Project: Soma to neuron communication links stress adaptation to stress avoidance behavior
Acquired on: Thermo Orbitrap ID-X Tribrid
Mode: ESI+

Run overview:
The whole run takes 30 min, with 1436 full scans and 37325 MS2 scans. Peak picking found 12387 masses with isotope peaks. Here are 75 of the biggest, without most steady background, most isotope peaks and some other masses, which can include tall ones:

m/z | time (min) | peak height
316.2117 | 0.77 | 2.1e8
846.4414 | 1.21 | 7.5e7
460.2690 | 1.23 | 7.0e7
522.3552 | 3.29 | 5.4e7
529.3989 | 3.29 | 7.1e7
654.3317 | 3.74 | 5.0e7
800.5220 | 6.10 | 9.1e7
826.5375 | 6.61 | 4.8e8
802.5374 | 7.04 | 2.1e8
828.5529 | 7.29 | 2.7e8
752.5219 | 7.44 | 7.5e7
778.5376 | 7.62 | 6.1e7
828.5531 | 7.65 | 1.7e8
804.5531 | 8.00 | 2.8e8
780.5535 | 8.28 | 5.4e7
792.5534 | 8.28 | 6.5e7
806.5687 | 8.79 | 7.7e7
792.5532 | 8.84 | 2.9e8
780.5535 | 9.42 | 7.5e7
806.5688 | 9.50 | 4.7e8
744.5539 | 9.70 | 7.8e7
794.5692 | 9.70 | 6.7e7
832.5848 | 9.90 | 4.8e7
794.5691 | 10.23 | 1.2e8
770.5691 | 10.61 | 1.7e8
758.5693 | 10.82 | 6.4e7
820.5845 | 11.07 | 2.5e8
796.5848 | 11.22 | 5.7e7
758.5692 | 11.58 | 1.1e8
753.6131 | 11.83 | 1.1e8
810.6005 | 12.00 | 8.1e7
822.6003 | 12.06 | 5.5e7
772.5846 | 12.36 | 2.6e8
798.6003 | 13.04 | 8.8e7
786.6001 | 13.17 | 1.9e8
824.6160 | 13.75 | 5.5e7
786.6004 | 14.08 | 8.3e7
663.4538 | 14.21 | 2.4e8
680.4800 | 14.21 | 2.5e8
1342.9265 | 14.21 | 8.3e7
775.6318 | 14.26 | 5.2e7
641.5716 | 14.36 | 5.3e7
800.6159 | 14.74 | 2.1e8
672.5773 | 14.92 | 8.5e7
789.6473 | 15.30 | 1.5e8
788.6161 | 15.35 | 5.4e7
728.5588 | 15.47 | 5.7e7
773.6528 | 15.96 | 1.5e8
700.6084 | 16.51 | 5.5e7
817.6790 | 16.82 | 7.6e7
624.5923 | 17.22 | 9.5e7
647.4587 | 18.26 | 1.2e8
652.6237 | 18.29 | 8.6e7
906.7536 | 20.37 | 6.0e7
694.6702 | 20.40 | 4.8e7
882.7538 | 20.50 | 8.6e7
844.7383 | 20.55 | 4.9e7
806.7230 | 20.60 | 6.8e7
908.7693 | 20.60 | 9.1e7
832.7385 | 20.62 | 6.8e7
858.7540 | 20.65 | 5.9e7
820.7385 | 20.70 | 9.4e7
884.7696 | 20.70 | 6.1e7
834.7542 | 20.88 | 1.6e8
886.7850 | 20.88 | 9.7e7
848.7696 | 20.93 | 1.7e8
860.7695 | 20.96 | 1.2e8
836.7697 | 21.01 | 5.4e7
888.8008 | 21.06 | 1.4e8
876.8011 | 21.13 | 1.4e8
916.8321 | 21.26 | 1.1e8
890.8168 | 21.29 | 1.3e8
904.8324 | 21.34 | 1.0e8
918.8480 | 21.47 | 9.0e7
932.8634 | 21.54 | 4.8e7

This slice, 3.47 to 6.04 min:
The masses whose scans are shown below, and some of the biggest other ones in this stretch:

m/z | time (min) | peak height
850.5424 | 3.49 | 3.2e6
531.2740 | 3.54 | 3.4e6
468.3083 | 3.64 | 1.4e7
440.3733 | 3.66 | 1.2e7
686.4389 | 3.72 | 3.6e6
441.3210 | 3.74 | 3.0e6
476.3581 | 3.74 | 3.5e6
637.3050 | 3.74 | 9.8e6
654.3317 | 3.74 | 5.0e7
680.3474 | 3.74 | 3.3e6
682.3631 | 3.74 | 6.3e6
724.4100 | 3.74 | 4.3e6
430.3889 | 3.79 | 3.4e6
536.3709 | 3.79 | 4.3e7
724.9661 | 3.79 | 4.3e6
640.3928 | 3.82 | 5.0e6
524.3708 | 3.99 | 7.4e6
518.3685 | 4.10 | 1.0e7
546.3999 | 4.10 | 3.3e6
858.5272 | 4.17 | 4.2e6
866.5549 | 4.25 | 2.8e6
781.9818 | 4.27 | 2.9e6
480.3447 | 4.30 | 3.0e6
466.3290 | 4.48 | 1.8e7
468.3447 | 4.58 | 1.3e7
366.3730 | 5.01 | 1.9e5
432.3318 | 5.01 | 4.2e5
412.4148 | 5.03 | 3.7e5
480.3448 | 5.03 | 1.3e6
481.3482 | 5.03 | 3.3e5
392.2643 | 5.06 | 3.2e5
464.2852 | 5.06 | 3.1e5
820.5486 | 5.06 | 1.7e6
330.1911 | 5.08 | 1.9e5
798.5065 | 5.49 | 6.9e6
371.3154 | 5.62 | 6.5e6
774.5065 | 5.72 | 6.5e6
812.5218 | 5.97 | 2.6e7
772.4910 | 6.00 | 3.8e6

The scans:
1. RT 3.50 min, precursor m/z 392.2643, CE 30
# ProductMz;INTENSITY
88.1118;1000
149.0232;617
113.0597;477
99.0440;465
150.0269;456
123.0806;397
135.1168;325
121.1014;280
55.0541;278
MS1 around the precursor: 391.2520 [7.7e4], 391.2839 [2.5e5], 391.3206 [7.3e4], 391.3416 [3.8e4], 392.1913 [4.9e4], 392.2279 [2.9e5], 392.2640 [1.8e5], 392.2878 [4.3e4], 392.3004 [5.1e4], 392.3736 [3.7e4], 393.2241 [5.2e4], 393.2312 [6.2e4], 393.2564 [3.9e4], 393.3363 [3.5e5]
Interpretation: Tentative composition C19H38NO7+. This ion alone may not settle the call. (p = 0.72) The spectrum may be mixed.
Assigned peaks: 149.0232 C8H5O3+; 135.1168 C10H15+; 123.0806 C8H11O+; 121.1014 C9H13+; 113.0597 C6H9O2+; 99.0440 C5H7O2+; 88.1118 C5H14N+; 55.0541 C4H7+

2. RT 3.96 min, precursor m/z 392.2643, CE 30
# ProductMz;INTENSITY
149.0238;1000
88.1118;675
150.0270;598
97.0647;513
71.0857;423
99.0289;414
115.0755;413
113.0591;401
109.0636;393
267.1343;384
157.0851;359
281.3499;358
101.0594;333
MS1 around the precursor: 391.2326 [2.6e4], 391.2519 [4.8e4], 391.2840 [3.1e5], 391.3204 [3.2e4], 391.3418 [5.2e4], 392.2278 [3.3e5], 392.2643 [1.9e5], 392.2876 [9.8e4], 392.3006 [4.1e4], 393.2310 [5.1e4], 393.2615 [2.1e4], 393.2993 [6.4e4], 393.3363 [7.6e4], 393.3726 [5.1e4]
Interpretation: Tentative composition C19H38NO7+. (p = 0.51) The spectrum may be mixed.
Assigned peaks: 157.0851 C8H13O3+; 149.0238 C8H5O3+; 115.0755 C6H11O2+; 113.0591 C6H9O2+; 101.0594 C5H9O2+; 97.0647 C6H9O+; 88.1118 C5H14N+; 71.0857 C5H11+

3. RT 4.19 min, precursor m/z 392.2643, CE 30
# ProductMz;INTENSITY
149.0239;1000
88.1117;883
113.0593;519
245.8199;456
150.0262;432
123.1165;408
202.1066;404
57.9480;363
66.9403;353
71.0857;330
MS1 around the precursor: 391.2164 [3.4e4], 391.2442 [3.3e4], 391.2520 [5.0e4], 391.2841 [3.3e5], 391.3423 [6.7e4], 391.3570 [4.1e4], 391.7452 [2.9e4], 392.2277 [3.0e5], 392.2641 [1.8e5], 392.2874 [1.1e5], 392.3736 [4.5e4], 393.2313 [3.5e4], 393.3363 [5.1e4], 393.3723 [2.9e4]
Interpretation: Tentative composition C19H38NO7+. This ion alone may not settle the call. (p = 0.72) The spectrum may be mixed.
Assigned peaks: 202.1066 C9H16NO4+; 149.0239 C8H5O3+; 123.1165 C9H15+; 113.0593 C6H9O2+; 88.1117 C5H14N+; 71.0857 C5H11+

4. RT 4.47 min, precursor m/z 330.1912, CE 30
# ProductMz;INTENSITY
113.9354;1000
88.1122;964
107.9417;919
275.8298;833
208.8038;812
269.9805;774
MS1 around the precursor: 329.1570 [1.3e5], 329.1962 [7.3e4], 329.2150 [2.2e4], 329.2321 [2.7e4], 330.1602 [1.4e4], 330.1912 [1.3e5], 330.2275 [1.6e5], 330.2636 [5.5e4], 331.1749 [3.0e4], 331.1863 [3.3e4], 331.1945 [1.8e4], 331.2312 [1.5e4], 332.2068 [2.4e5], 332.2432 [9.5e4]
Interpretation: Tentative composition C16H28NO6+. This scan alone may not settle the call. Some main peaks are unassigned, so the spectrum may be mixed. The spectrum may be mixed.

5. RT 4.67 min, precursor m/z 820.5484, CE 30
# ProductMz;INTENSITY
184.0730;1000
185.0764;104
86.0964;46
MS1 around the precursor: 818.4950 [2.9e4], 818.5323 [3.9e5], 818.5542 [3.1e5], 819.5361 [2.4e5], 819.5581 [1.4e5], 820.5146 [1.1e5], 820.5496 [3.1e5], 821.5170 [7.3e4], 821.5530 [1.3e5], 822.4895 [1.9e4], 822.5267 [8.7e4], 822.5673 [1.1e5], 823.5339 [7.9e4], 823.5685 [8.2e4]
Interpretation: Probably PC 38:7;O, C46H78NO9P, as [M+H]+. (p = 0.88).
Assigned peaks: 184.0730 C5H15NO4P+; 86.0964 C5H12N+

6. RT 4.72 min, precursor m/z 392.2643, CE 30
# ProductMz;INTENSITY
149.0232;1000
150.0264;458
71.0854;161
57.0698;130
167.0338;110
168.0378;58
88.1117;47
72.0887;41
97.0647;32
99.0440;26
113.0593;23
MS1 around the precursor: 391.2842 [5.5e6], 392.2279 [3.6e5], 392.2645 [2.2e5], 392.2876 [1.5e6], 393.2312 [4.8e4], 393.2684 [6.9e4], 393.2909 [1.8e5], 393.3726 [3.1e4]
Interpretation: Tentative composition C19H38NO7+. This ion alone may not settle the call. (p = 0.71) The spectrum may be mixed.
Assigned peaks: 167.0338 C8H7O4+; 149.0232 C8H5O3+; 88.1117 C5H14N+; 71.0854 C5H11+; 57.0698 C4H9+

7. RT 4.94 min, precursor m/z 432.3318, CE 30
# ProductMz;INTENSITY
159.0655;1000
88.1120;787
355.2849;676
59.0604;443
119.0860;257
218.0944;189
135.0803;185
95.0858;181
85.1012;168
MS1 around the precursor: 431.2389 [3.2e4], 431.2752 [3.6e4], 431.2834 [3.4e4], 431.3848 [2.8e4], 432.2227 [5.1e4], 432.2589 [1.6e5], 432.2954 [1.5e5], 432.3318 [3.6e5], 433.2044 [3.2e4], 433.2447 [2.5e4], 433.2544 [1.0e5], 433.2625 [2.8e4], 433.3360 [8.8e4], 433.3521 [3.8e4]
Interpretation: The ion is C23H46NO6+. (p = 0.98).
Assigned peaks: 159.0655 C7H11O4+; 135.0803 C9H11O+; 119.0860 C9H11+; 95.0858 C7H11+; 85.1012 C6H13+

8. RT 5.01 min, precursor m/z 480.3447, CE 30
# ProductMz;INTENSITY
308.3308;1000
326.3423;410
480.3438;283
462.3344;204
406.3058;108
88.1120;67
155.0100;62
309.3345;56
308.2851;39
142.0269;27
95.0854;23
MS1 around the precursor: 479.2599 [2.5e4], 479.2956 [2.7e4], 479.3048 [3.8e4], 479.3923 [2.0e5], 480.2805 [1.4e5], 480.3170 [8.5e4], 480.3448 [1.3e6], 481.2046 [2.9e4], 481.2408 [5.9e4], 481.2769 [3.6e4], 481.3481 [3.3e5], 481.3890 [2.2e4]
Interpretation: Probably LPE O-19:1, C24H50NO6P, as [M+H]+. (p = 0.87).
Assigned peaks: 480.3438 C24H51NO6P+ (precursor); 462.3344 C24H49NO5P+; 308.3308 C21H42N+; 155.0100 C3H8O5P+; 88.1120 C5H14N+

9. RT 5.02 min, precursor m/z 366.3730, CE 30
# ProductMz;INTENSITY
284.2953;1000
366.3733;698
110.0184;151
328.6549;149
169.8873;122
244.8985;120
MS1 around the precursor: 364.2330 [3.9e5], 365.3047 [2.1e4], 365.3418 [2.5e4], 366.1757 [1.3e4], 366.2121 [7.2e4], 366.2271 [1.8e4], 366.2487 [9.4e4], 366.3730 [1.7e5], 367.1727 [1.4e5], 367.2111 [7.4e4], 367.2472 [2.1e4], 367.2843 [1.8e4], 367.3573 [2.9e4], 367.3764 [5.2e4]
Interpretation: Tentative composition C24H48NO+. The spectrum may be mixed.

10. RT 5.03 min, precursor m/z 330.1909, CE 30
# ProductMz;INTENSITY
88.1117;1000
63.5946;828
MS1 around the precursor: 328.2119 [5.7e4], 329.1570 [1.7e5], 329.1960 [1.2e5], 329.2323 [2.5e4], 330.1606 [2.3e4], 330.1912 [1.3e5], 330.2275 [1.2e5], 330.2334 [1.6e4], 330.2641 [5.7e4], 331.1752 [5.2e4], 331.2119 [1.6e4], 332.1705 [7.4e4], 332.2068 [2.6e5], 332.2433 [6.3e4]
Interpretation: Tentative composition C16H28NO6+. This scan alone may not settle the call. (p = 0.83) The spectrum may be mixed.
Assigned peaks: 88.1117 C5H14N+

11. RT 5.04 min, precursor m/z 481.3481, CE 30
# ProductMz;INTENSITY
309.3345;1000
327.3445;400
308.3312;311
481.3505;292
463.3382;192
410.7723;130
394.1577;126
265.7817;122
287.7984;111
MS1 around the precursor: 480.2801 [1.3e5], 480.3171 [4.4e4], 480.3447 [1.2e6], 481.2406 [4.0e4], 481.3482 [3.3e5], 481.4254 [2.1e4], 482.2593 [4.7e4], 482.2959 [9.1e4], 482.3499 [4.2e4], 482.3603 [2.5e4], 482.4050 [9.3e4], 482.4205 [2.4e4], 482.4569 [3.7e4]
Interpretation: The ion is C24H51NO6P+. The selected precursor is its M+1 isotope peak.

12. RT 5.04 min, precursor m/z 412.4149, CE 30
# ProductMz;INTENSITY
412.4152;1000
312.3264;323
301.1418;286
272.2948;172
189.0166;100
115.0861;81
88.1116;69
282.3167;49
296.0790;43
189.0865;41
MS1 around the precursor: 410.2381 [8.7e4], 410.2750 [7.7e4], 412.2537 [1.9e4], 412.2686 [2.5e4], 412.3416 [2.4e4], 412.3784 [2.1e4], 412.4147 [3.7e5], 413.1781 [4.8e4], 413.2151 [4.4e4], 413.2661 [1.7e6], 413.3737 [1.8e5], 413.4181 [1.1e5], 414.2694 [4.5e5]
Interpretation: Tentative composition C26H54NO2+.

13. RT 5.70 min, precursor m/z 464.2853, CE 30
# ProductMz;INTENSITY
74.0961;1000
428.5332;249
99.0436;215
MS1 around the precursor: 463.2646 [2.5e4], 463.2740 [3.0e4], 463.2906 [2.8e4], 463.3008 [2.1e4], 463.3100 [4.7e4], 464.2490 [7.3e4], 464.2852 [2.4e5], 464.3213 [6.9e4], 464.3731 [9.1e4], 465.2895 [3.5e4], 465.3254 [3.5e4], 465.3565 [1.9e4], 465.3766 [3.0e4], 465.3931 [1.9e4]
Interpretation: Tentative composition C22H42NO9+. This ion alone may not settle the call. (p = 0.84).
Assigned peaks: 99.0436 C5H7O2+; 74.0961 C4H12N+

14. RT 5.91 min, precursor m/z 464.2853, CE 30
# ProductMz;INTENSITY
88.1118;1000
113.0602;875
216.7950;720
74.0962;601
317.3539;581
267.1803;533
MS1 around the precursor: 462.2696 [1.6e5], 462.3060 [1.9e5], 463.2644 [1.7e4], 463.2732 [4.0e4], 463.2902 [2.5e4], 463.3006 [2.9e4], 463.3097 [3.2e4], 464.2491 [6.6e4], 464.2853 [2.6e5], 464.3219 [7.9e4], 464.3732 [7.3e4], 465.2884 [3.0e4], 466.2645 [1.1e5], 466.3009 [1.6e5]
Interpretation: The ion is C22H42NO9+. This ion alone may not settle the call. (p = 0.91).
Assigned peaks: 267.1803 C12H27O6+; 113.0602 C6H9O2+; 88.1118 C5H14N+; 74.0962 C4H12N+

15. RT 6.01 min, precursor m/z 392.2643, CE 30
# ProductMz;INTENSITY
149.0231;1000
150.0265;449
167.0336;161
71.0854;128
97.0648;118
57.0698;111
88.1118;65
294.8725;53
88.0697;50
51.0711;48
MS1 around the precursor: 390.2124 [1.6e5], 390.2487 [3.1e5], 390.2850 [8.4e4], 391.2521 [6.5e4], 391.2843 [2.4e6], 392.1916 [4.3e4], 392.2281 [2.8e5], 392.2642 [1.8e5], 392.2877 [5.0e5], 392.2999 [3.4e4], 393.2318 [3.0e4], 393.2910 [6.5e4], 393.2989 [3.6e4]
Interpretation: Tentative composition C19H38NO7+. This ion alone may not settle the call. (p = 0.70) The spectrum may be mixed.
Assigned peaks: 167.0336 C8H7O4+; 149.0231 C8H5O3+; 97.0648 C6H9O+; 88.1118 C5H14N+; 71.0854 C5H11+; 57.0698 C4H9+

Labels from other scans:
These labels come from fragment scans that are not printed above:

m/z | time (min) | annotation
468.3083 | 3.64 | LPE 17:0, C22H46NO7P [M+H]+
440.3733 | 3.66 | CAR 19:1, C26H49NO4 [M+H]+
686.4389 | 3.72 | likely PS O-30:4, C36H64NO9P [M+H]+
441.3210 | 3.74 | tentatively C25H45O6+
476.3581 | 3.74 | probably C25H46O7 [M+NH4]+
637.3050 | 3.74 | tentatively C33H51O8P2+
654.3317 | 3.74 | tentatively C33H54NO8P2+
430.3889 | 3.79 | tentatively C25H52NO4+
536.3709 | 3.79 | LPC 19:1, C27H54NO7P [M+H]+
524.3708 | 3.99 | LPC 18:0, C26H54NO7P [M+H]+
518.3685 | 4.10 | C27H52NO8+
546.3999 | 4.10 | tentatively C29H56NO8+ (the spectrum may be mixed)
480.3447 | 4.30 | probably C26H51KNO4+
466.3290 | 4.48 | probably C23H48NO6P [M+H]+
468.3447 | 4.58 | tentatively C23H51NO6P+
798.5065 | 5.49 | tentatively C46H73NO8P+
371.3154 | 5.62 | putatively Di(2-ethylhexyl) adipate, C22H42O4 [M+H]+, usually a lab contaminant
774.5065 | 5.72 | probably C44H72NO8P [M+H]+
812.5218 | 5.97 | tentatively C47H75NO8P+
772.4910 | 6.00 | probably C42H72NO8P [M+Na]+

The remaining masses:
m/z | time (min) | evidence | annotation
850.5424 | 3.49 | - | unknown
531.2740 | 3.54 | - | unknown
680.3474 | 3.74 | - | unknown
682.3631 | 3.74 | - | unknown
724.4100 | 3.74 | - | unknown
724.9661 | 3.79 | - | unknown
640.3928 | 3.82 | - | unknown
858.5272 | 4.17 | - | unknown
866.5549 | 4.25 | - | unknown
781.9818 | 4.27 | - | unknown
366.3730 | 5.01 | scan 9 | tentatively C24H48NO+ (the spectrum may be mixed)
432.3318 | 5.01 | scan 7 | C23H46NO6+
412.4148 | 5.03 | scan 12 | tentatively C26H54NO2+
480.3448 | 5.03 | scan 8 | likely LPE O-19:1, C24H50NO6P [M+H]+
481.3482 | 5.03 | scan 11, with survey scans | probably an isotope peak of 480.3448
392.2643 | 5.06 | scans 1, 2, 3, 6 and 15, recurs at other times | tentatively C19H38NO7+ (the spectrum may be mixed) (perhaps background, or a peak's tail)
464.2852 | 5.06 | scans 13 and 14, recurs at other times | tentatively C22H42NO9+ (perhaps background, or a peak's tail)
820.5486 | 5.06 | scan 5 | likely PC 38:7;O, C46H78NO9P [M+H]+
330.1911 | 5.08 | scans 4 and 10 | tentatively C16H28NO6+ (the spectrum may be mixed)